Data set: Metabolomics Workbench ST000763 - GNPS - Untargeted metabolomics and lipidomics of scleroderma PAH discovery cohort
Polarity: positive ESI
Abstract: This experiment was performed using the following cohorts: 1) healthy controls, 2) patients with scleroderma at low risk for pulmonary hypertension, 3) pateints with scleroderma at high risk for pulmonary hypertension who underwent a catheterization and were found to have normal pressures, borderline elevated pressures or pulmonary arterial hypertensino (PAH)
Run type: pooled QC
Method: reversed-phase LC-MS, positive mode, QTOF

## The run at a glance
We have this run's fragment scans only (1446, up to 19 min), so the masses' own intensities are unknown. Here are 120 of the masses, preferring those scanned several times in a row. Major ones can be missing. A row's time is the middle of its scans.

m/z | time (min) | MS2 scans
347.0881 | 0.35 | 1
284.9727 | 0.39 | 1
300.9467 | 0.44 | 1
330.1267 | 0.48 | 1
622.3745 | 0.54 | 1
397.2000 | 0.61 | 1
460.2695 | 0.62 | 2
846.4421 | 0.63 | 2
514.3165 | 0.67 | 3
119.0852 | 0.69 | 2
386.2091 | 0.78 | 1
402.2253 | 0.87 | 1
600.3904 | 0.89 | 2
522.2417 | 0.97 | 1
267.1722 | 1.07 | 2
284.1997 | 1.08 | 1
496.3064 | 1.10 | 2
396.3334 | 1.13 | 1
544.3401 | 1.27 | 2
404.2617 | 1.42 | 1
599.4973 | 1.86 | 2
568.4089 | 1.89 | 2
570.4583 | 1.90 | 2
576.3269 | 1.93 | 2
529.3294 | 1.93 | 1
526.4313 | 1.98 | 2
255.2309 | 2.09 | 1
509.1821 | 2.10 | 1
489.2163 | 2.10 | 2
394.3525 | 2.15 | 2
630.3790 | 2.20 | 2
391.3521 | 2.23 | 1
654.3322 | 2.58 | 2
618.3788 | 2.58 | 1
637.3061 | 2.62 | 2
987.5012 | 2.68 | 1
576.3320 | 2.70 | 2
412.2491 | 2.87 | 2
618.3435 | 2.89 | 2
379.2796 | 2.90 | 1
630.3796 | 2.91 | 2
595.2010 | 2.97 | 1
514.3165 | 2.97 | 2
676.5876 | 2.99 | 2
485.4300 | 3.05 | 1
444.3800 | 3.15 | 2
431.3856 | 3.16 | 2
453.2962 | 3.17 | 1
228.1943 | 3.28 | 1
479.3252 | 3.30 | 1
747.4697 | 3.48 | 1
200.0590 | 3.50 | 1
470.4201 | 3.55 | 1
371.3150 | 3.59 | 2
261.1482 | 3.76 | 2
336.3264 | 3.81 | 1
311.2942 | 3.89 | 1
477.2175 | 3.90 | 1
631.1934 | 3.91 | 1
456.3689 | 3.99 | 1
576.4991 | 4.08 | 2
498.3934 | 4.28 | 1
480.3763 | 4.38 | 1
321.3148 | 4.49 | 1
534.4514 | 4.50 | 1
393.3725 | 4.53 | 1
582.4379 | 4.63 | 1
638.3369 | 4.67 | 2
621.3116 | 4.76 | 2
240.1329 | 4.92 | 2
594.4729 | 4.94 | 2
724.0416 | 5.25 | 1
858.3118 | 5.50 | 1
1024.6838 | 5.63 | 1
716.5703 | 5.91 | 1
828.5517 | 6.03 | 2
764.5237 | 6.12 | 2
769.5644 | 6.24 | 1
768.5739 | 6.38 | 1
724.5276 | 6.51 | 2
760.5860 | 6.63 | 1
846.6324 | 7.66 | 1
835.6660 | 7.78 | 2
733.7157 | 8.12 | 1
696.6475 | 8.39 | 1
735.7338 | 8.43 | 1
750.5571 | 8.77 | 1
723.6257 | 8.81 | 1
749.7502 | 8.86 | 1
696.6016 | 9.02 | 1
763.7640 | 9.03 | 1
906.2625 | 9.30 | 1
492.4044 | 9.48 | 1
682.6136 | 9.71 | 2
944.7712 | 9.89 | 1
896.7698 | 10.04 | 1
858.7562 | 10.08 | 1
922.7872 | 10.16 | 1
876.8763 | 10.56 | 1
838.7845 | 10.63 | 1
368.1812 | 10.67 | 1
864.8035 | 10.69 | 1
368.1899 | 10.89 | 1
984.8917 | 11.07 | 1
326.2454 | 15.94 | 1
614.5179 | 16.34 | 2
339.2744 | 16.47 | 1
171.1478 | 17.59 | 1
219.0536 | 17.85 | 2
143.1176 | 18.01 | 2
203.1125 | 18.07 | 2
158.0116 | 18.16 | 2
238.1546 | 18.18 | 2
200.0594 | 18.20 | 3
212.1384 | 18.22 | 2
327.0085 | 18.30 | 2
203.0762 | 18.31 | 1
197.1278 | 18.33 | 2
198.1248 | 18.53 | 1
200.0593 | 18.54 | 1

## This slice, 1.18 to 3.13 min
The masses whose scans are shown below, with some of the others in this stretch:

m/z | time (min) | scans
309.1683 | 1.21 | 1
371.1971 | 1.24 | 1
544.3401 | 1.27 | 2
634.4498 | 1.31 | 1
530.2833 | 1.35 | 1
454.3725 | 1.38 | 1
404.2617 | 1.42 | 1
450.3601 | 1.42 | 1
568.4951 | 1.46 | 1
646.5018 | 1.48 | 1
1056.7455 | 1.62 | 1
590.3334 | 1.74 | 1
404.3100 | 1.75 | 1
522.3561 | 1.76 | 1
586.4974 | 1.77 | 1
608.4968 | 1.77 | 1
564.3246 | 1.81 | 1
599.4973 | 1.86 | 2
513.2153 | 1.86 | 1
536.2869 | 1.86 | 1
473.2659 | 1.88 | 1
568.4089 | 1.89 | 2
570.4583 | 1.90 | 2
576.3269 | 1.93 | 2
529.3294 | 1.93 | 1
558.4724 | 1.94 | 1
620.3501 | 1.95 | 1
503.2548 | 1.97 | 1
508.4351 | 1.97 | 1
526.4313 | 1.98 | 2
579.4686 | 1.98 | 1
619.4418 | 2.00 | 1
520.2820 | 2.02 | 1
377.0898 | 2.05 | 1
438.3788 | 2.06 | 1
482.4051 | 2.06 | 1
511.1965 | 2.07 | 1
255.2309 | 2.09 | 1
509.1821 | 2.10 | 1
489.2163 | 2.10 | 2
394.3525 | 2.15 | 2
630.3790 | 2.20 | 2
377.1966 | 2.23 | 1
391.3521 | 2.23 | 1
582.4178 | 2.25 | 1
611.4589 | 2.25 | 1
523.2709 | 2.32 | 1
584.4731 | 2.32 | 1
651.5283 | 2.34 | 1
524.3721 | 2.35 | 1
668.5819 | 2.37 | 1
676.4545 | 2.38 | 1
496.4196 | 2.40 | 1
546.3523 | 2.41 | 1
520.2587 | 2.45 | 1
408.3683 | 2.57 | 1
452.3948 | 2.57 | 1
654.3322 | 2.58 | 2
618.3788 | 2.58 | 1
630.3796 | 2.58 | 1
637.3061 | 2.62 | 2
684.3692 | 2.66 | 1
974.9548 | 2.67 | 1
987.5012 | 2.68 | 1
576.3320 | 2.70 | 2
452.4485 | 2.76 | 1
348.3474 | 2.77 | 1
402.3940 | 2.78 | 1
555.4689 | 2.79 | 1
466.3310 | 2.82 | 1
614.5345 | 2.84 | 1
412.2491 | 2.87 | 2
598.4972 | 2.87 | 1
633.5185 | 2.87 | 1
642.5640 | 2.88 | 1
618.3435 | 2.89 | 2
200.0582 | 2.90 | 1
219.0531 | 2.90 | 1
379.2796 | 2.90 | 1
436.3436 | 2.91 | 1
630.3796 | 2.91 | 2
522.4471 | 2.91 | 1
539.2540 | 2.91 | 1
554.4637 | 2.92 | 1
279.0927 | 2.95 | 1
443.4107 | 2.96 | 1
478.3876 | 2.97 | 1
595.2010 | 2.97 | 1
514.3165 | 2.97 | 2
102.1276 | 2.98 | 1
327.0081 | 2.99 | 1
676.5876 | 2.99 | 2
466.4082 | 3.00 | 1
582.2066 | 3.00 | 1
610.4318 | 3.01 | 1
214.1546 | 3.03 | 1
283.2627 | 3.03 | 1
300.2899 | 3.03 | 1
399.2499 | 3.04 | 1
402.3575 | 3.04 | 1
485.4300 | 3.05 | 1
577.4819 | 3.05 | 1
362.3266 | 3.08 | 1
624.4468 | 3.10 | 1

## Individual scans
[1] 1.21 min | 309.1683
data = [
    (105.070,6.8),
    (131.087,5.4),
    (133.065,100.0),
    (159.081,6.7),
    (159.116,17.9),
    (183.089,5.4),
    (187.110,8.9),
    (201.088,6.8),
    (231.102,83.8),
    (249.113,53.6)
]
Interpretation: Low-mass fragments fit 159.116 C12H15+, 105.070 C8H9+. Formula candidates: C17H25O5+ 0.18.

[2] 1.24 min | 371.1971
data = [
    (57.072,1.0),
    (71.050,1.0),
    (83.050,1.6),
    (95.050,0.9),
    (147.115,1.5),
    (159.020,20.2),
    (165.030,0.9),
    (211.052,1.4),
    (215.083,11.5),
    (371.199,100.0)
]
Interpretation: Reads as metal adduct ion. Confidence 0.51.

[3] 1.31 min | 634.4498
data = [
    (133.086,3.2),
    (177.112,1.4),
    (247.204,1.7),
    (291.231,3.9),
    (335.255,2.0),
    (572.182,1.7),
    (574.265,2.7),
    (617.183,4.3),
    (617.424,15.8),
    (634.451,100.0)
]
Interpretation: [M+NH4]+ of C33H60O10, probably Nonoxynol-9, CCCCCCCCCc1ccc(OCCOCCOCCOCCOCCOCCOCCOCCOCCO)cc1. This scan alone may not settle the call. Confidence 0.79.
Peak formulas, by exact mass:
634.451 C33H64NO10+ (precursor)
617.424 C33H61O10+ (loss of NH3)
291.231 C19H31O2+ from *CCOCCOc1ccc(CCCCCCCCC)cc1
247.204 C17H27O+ from *CCOc1ccc(CCCCCCCCC)cc1
177.112 C8H17O4+ from *CCOCCOCCOCCO
133.086 C6H13O3+ from *CCOCCOCCO
Possible structures for C33H60O10 [M+NH4]+ (probability):
Nonoxynol-9, CCCCCCCCCc1ccc(OCCOCCOCCOCCOCCOCCOCCOCCOCCO)cc1: 0.79
CCC(C)CC(C)(CC)c1ccc(OCCOCCOCCOCCOCCOCCOCCOCCOCCO)cc1: 0.03
other: 0.18

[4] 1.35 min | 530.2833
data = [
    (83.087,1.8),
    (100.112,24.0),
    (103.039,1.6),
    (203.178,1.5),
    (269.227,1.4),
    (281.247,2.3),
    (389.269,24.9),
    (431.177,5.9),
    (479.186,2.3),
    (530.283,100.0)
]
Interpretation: Low-mass fragments fit 103.039 C4H7O3+, 100.112 C6H14N+.

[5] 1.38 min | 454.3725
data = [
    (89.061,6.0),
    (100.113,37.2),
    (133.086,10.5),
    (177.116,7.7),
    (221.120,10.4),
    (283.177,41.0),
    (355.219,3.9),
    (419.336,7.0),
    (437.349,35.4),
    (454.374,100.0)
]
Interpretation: Tentative composition C23H52NO7+.

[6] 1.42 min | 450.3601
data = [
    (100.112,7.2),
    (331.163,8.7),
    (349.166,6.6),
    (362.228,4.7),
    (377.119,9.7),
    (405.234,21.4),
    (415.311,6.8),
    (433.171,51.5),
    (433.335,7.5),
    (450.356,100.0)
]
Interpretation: Losses from the precursor: NH3 to 433.335. Low-mass fragments fit 100.112 C6H14N+.

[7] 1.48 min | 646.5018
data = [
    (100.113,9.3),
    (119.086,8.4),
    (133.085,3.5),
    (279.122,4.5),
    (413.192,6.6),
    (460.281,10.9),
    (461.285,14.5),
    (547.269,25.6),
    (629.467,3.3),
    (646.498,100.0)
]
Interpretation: Low-mass fragments fit 119.086 C9H11+.

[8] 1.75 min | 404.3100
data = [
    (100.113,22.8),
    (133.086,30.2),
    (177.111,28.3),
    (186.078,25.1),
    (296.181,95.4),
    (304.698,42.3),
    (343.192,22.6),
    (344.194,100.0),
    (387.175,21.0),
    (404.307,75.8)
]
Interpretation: Low-mass fragments fit 133.086 C6H13O3+, 100.113 C6H14N+. Often a marker: 133.086 (polyethylene glycol unit); isomers are possible.

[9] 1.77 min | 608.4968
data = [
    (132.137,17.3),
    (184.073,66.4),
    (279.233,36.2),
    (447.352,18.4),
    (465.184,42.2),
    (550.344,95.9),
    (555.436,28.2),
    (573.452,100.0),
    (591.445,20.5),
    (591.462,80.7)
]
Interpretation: Unassigned.

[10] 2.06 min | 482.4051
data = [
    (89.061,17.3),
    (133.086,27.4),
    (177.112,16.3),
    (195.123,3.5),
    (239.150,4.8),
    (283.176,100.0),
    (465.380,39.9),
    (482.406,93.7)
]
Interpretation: Ion C25H56NO7+, likely [M+NH4]+ of C25H52O7; structure open. Confidence 0.94. Likely class: Organooxygen compounds.
Peak formulas, by exact mass:
482.406 C25H56NO7+ (precursor)
465.380 C25H53O7+ (loss of NH3)
283.176 C12H27O7+
239.150 C10H23O6+
Possible structures for C25H52O7 [M+NH4]+ (probability):
CCCCCCCCCCCCCOCCOCCOCCOCCOCCOCCO: 0.22
CCCCCCCCCCCC(C)OCCOCCOCCOCCOCCOCCO (in silico): 0.10
other: 0.68

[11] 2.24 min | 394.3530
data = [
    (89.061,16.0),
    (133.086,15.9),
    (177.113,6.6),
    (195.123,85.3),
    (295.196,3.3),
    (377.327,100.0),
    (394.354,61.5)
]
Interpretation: Ion C21H48NO5+, likely [M+NH4]+ of C21H44O5; structure open. Confidence 0.95. Likely class: Organooxygen compounds.
Peak formulas, by exact mass:
394.354 C21H48NO5+ (precursor)
377.327 C21H45O5+ (loss of NH3)
195.123 C8H19O5+
Possible structures for C21H44O5 [M+NH4]+ (probability):
2-[2-[2-(2-tridecoxyethoxy)ethoxy]ethoxy]ethanol, CCCCCCCCCCCCCOCCOCCOCCOCCO: 0.26
2-[2-[2-[2-(11-methyldodecoxy)ethoxy]ethoxy]ethoxy]ethanol, CC(C)CCCCCCCCCCOCCOCCOCCOCCO: 0.03
other: 0.71

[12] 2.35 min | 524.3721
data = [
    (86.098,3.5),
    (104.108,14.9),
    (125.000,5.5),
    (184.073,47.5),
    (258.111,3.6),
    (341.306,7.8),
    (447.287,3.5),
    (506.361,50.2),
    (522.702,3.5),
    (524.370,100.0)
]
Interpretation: Lipid: LPC 18:0 (C26H54NO7P, [M+H]+).
Peak formulas, by exact mass:
524.370 C26H55NO7P+ (precursor)
506.361 C26H53NO6P+ (loss of H2O)
447.287 C23H44O6P+
341.306 C21H41O3+
258.111 C8H21NO6P+
184.073 C5H15NO4P+
125.000 C2H6O4P+
104.108 C5H14NO+

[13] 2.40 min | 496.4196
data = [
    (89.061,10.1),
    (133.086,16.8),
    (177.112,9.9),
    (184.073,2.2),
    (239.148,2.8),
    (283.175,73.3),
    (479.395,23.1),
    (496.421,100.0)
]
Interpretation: Ion C26H58NO7+, likely [M+NH4]+ of C26H54O7; structure open. Confidence 0.99. Likely class: Organooxygen compounds.
Peak formulas, by exact mass:
496.421 C26H58NO7+ (precursor)
479.395 C26H55O7+ (loss of NH3)
283.175 C12H27O7+

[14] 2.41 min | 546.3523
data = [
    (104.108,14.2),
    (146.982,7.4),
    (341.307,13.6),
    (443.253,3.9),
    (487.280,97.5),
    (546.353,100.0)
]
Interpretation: Elutes with scan 12, and the two masses fit one molecule, C26H54NO7P, as [M+H]+ there and [M+Na]+ here. C26H54NO7P, seen as [M+Na]+: LPC 18:0. The spectrum gives chain length, not branching or attachment site. Belongs to lysophosphatidylcholine.
Peak formulas, by exact mass:
546.353 C26H54NNaO7P+ (precursor)
487.280 C23H45NaO7P+ (loss of C3H9N)
443.253 C21H41NaO6P+
341.307 C21H41O3+
146.982 C2H5NaO4P+

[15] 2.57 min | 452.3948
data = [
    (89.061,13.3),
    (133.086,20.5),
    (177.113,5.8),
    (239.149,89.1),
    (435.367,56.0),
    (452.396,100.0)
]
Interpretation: Ion C24H54NO6+, likely [M+NH4]+ of C24H50O6; structure open. Confidence 0.98. Likely class: Organooxygen compounds.
Peak formulas, by exact mass:
452.396 C24H54NO6+ (precursor)
435.367 C24H51O6+ (loss of NH3)
239.149 C10H23O6+
Possible structures for C24H50O6 [M+NH4]+ (probability):
CCCCCCCCCCCCCCOCCOCCOCCOCCOCCO: 0.43
CCCCCCCCCCCCC(C)OCCOCCOCCOCCOCCO (in silico): 0.05
other: 0.52

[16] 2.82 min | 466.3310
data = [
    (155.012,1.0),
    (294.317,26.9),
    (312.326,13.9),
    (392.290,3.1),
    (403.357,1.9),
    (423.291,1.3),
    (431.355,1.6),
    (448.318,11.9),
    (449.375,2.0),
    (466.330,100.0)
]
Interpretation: Ion C23H49NO6P+, likely [M+H]+ of C23H48NO6P; structure open. Confidence 0.98. Likely class: Glycerophospholipids.
Peak formulas, by exact mass:
466.330 C23H49NO6P+ (precursor)
448.318 C23H47NO5P+ (loss of H2O)
392.290 C20H43NO4P+ (loss of C3H6O2)
312.326 C20H42NO+
294.317 C20H40N+

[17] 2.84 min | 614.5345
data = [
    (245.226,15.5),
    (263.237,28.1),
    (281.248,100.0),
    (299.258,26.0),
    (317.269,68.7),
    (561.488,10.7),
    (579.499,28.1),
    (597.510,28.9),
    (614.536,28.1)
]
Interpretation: Ion C36H72NO6+, likely [M+NH4]+ of C36H68O6; structure open. Confidence 0.91.
Peak formulas, by exact mass:
614.536 C36H72NO6+ (precursor)
597.510 C36H69O6+ (loss of NH3)
579.499 C36H67O5+ (loss of H2O + NH3)
561.488 C36H65O4+ (loss of 2 H2O + NH3)
317.269 C18H37O4+
299.258 C18H35O3+
281.248 C18H33O2+
263.237 C18H31O+
245.226 C18H29+

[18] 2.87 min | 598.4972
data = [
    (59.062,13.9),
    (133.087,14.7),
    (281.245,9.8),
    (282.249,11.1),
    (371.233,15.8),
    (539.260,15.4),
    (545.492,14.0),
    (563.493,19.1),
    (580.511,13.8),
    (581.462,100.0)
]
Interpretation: Low-mass fragments fit 133.087 C6H13O3+.

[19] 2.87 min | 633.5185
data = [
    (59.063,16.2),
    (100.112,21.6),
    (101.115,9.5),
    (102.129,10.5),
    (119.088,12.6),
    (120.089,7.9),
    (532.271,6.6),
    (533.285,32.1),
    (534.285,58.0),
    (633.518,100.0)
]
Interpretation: Low-mass fragments fit 100.112 C6H14N+.

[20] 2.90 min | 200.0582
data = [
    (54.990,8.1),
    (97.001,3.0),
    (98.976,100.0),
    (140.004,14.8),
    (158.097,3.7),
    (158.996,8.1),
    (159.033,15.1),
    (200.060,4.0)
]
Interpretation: Probably not a sample metabolite as such: calcium adduct ion, CaC7H14NO3+. Confidence 0.58.

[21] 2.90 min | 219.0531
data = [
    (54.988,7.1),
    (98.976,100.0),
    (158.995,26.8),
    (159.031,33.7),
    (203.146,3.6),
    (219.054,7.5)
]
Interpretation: Reads as metal adduct ion. Confidence 0.60.

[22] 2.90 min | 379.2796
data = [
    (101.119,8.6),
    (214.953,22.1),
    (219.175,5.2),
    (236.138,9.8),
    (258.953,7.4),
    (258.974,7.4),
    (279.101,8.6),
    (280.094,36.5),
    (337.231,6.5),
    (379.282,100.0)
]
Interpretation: Tentative composition C21H40NaO4+. This ion alone may not settle the call.

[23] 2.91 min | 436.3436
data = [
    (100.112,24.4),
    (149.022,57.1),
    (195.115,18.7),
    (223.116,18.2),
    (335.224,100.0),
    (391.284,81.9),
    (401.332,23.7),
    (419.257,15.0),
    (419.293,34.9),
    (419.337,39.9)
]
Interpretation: Tentative composition C26H46NO4+. This scan alone may not settle the call.

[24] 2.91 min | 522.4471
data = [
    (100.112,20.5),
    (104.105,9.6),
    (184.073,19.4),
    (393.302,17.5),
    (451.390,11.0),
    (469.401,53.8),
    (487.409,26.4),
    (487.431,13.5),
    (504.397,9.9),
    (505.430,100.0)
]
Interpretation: Losses from the precursor: H2O + NH3 to 487.409. Low-mass fragments fit 100.112 C6H14N+.

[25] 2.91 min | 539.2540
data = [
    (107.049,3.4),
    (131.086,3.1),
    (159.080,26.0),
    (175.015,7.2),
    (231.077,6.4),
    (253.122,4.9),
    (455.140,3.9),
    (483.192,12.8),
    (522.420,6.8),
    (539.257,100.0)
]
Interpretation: Losses from the precursor: C4H8 to 483.192. Low-mass fragments fit 131.086 C10H11+, 107.049 C7H7O+.

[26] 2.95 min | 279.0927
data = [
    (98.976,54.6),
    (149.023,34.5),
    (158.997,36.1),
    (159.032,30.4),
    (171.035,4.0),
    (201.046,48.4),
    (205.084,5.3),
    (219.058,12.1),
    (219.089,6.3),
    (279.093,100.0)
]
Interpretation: Composition C18H16OP+; not identified further. Some main peaks are unassigned, so the spectrum may be mixed.

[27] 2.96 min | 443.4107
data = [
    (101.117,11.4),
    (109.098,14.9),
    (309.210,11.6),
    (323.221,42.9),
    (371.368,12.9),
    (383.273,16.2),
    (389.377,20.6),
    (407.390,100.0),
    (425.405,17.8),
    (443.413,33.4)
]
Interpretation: Tentative composition C27H55O4+. Confidence 0.80.
Peak formulas, by exact mass:
443.413 C27H55O4+ (precursor)
407.390 C27H51O2+ (loss of 2 H2O)
389.377 C27H49O+ (loss of 3 H2O)
371.368 C27H47+
Possible structures for C27H54O4 [M+H]+ (probability):
10,13-dihydroxyheptacosanoic acid, CCCCCCCCCCCCCCC(O)CCC(O)CCCCCCCCC(=O)O: 0.05
11,14-dihydroxyheptacosanoic acid, CCCCCCCCCCCCCC(O)CCC(O)CCCCCCCCCC(=O)O: 0.04
19,22-dihydroxyheptacosanoic acid, CCCCCC(O)CCC(O)CCCCCCCCCCCCCCCCCC(=O)O: 0.04
18,21-dihydroxyheptacosanoic acid, CCCCCCC(O)CCC(O)CCCCCCCCCCCCCCCCC(=O)O: 0.03
other: 0.84

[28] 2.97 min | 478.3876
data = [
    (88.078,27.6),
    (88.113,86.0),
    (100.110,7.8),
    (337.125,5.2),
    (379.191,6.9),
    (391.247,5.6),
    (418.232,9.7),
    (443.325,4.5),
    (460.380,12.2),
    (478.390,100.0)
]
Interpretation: Tentative composition C29H52NO4+. This scan alone may not settle the call.

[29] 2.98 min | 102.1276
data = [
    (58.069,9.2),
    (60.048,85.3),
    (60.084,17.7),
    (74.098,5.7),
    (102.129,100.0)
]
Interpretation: Tentative composition C6H16N+.

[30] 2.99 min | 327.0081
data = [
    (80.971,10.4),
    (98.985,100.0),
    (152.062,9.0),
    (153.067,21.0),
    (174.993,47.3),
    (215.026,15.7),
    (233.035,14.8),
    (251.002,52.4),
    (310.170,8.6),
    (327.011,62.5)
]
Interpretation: Ion C9H19Cl3O4P+, likely [M+H]+ of C9H18Cl3O4P; structure open.

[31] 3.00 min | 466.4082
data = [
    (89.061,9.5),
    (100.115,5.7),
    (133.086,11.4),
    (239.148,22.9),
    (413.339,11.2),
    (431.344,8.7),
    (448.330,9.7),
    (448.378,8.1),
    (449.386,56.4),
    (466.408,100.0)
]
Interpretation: Ion C25H56NO6+, likely [M+NH4]+ of C25H52O6; structure open. Confidence 0.91. Likely class: Organooxygen compounds. This scan alone may not settle the call.
Peak formulas, by exact mass:
466.408 C25H56NO6+ (precursor)
449.386 C25H53O6+ (loss of NH3)
239.148 C10H23O6+
Possible structures for C25H52O6 [M+NH4]+ (probability):
CCCCCCCCCCCCCCCOCCOCCOCCOCCOCCO: 0.48
other: 0.52

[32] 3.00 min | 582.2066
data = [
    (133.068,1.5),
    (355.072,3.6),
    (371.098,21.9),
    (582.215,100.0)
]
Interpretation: Reads as siloxane background ion. This scan alone may not settle the call. Confidence 0.93.

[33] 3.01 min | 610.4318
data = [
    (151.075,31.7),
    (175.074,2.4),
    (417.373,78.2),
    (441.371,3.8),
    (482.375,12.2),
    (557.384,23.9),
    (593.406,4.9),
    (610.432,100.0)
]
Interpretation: Ion C34H60NO8+, likely [M+NH4]+ of C34H56O8; structure open. Confidence 1.00. Likely class: Prenol lipids.
Peak formulas, by exact mass:
610.432 C34H60NO8+ (precursor)
593.406 C34H57O8+ (loss of NH3)
557.384 C34H53O6+ (loss of 2 H2O + NH3)
482.375 C32H50O3+•
441.371 C30H49O2+
417.373 C28H49O2+
151.075 C9H11O2+
Possible structures for C34H56O8 [M+NH4]+ (probability):
Cc1c(OC2OC(C(=O)O)C(O)C(O)C2O)cc2c(c1C)OC(C)(CCCC(C)CCCC(C)CCCC(C)C)CC2 (in silico): 0.19
other: 0.81

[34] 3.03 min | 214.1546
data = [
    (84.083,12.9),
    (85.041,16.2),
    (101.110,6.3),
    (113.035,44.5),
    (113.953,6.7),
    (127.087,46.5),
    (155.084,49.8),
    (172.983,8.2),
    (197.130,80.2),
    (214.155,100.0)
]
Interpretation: Tentative composition C10H20N3O2+. This scan alone may not settle the call.

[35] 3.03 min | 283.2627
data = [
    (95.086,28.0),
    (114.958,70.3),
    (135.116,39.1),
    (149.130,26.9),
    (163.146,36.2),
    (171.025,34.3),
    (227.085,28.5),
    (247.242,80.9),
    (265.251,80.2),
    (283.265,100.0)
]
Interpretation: Losses from the precursor: H2O to 265.251, 2 H2O to 247.242. Low-mass fragments fit 95.086 C7H11+.

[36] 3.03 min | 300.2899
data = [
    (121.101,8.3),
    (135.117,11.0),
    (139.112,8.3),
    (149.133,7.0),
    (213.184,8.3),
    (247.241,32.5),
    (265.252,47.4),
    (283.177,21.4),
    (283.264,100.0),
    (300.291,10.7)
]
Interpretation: Composition C18H38NO2+; not identified further. Confidence 1.00.
Peak formulas, by exact mass:
300.291 C18H38NO2+ (precursor)
283.264 C18H35O2+ (loss of NH3)
265.252 C18H33O+ (loss of H2O + NH3)
247.241 C18H31+ (loss of 2 H2O + NH3)
213.184 C13H25O2+ (loss of C5H13N)
149.133 C11H17+
139.112 C9H15O+
135.117 C10H15+
121.101 C9H13+

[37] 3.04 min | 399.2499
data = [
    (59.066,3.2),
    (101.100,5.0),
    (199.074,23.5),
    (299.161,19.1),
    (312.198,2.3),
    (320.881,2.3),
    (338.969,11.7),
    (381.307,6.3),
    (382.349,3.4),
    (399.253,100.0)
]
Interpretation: [M+H]+ of C18H39O7P, probably Tri(butoxyethyl)phosphate, CCCCOCCOP(=O)(OCCOCCCC)OCCOCCCC. Confidence 0.76. Likely class: Organic phosphoric acids and derivatives.
Peak formulas, by exact mass:
399.253 C18H40O7P+ (precursor)
299.161 C12H28O6P+ from *OP(=O)(OCCOCCCC)OCCOCCCC
199.074 C6H16O5P+
Possible structures for C18H39O7P [M+H]+ (probability):
Tri(butoxyethyl)phosphate, CCCCOCCOP(=O)(OCCOCCCC)OCCOCCCC: 0.76
other: 0.24

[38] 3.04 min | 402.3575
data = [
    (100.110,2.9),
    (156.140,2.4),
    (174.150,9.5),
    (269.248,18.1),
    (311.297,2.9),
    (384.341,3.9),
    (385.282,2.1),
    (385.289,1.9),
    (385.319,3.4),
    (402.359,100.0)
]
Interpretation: Tentative composition C23H48NO4+. Confidence 0.77.
Peak formulas, by exact mass:
402.359 C23H48NO4+ (precursor)
269.248 C17H33O2+
174.150 C9H20NO2+

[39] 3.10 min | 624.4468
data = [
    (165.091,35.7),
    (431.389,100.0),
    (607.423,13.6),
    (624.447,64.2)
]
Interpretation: Ion C35H62NO8+, likely [M+NH4]+ of C35H58O8; structure open. Confidence 1.00. Likely class: Prenol lipids.
Peak formulas, by exact mass:
624.447 C35H62NO8+ (precursor)
607.423 C35H59O8+ (loss of NH3)
431.389 C29H51O2+
165.091 C10H13O2+
Possible structures for C35H58O8 [M+NH4]+ (probability):
Cc1c(C)c2c(c(C)c1OC1OC(C(=O)O)C(O)C(O)C1O)CCC(C)(CCCC(C)CCCC(C)CCCC(C)C)O2 (in silico): 0.23
other: 0.77

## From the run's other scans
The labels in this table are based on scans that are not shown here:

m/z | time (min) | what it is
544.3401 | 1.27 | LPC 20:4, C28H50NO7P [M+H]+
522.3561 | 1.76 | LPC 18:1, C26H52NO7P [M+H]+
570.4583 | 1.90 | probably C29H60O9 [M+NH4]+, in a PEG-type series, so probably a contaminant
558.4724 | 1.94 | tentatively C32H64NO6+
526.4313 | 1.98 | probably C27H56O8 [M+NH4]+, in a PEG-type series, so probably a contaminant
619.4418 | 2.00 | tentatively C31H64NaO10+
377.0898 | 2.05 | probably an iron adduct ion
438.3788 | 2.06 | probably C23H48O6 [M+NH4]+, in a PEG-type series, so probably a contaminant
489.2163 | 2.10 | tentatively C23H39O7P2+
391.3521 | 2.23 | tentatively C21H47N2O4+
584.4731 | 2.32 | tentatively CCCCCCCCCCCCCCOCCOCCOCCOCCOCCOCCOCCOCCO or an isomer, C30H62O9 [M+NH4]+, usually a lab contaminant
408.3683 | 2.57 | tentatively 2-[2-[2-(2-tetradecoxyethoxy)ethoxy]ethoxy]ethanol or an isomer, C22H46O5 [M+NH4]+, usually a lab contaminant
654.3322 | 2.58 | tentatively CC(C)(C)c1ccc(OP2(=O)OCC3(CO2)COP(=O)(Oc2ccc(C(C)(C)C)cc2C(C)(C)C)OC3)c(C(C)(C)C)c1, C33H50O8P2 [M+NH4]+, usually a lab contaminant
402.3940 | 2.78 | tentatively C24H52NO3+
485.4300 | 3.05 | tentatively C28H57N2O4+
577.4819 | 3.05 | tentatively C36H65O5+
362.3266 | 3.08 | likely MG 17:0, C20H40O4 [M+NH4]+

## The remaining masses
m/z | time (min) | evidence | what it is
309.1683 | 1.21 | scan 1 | unknown
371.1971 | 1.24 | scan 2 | probably a metal adduct ion
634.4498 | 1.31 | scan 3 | likely Nonoxynol-9, C33H60O10 [M+NH4]+, usually a lab contaminant
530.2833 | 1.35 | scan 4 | unknown
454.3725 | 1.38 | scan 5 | tentatively C23H52NO7+
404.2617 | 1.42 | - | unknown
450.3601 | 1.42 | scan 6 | unknown
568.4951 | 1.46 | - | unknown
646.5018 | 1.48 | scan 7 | unknown
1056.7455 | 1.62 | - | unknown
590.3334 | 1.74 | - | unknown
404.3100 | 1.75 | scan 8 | unknown
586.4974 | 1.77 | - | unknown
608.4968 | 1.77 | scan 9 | unknown
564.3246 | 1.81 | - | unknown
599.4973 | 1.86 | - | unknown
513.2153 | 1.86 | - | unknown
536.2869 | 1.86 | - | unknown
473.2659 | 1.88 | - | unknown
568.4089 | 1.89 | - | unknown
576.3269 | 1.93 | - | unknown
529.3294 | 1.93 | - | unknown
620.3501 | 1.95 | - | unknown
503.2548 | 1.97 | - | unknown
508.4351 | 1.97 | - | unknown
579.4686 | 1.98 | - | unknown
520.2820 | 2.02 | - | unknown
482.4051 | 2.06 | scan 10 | probably C25H52O7 [M+NH4]+, in a PEG-type series, so probably a contaminant
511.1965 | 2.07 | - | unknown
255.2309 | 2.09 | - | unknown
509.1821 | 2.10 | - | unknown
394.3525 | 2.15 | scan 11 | probably C21H44O5 [M+NH4]+, in a PEG-type series, so probably a contaminant
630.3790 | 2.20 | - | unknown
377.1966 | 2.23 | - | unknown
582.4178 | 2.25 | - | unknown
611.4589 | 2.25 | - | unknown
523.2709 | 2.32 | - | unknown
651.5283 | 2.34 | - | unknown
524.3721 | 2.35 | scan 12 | LPC 18:0, C26H54NO7P [M+H]+
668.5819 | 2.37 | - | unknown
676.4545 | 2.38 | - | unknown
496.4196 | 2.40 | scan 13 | probably C26H54O7 [M+NH4]+, in a PEG-type series, so probably a contaminant
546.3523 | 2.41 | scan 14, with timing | probably [M+Na]+ of the molecule that gives 524.3721 (LPC 18:0)
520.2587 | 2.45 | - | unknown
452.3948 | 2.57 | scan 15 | probably C24H50O6 [M+NH4]+, in a PEG-type series, so probably a contaminant
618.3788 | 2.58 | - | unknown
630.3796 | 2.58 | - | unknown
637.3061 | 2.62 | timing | probably [M+H]+ of the molecule that gives 654.3322 (C33H50O8P2), usually a lab contaminant
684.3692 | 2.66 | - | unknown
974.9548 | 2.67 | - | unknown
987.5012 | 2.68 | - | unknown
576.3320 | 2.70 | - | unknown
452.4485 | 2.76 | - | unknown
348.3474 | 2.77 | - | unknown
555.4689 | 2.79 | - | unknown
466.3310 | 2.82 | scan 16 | probably C23H48NO6P [M+H]+
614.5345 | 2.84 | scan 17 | probably C36H68O6 [M+NH4]+
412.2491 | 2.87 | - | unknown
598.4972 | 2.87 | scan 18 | unknown
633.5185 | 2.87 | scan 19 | unknown
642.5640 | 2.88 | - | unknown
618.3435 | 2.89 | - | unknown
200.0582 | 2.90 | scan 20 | probably a calcium adduct ion
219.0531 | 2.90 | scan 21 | probably a metal adduct ion
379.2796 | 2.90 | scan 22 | tentatively C21H40NaO4+
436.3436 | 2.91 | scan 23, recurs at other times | tentatively C26H46NO4+ (perhaps background, or a peak's tail)
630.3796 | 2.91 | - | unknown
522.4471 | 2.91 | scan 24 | unknown
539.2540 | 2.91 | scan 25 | unknown
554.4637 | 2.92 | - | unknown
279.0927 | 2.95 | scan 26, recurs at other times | probably C18H16OP+ (the spectrum may be mixed) (perhaps background, or a peak's tail)
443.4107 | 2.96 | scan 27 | tentatively C27H55O4+
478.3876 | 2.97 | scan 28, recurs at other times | tentatively C29H52NO4+ (perhaps background, or a peak's tail)
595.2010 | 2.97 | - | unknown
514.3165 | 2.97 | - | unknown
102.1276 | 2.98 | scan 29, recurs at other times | tentatively C6H16N+ (perhaps background, or a peak's tail)
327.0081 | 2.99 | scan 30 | probably C9H18Cl3O4P [M+H]+
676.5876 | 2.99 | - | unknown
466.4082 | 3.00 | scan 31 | probably C25H52O6 [M+NH4]+
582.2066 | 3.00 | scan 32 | probably a siloxane background ion
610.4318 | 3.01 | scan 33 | probably C34H56O8 [M+NH4]+
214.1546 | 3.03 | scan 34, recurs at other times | tentatively C10H20N3O2+ (perhaps background, or a peak's tail)
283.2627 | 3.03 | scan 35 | unknown
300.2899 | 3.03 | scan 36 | C18H38NO2+
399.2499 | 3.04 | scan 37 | likely Tri(butoxyethyl)phosphate, C18H39O7P [M+H]+, usually a lab contaminant
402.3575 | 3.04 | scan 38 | tentatively C23H48NO4+
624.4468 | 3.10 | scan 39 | probably C35H58O8 [M+NH4]+

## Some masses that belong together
- At 2.35 min, 2 masses probably come from one molecule, LPC 18:0 (C26H54NO7P): 524.3721 [M+H]+ and 546.3523 [M+Na]+.
- At 2.58 min, 2 masses probably come from one molecule, tentatively CC(C)(C)c1ccc(OP2(=O)OCC3(CO2)COP(=O)(Oc2ccc(C(C)(C)C)cc2C(C)(C)C)OC3)c(C(C)(C)C)c1 (C33H50O8P2), usually a lab contaminant: 654.3322 [M+NH4]+ and 637.3061 [M+H]+.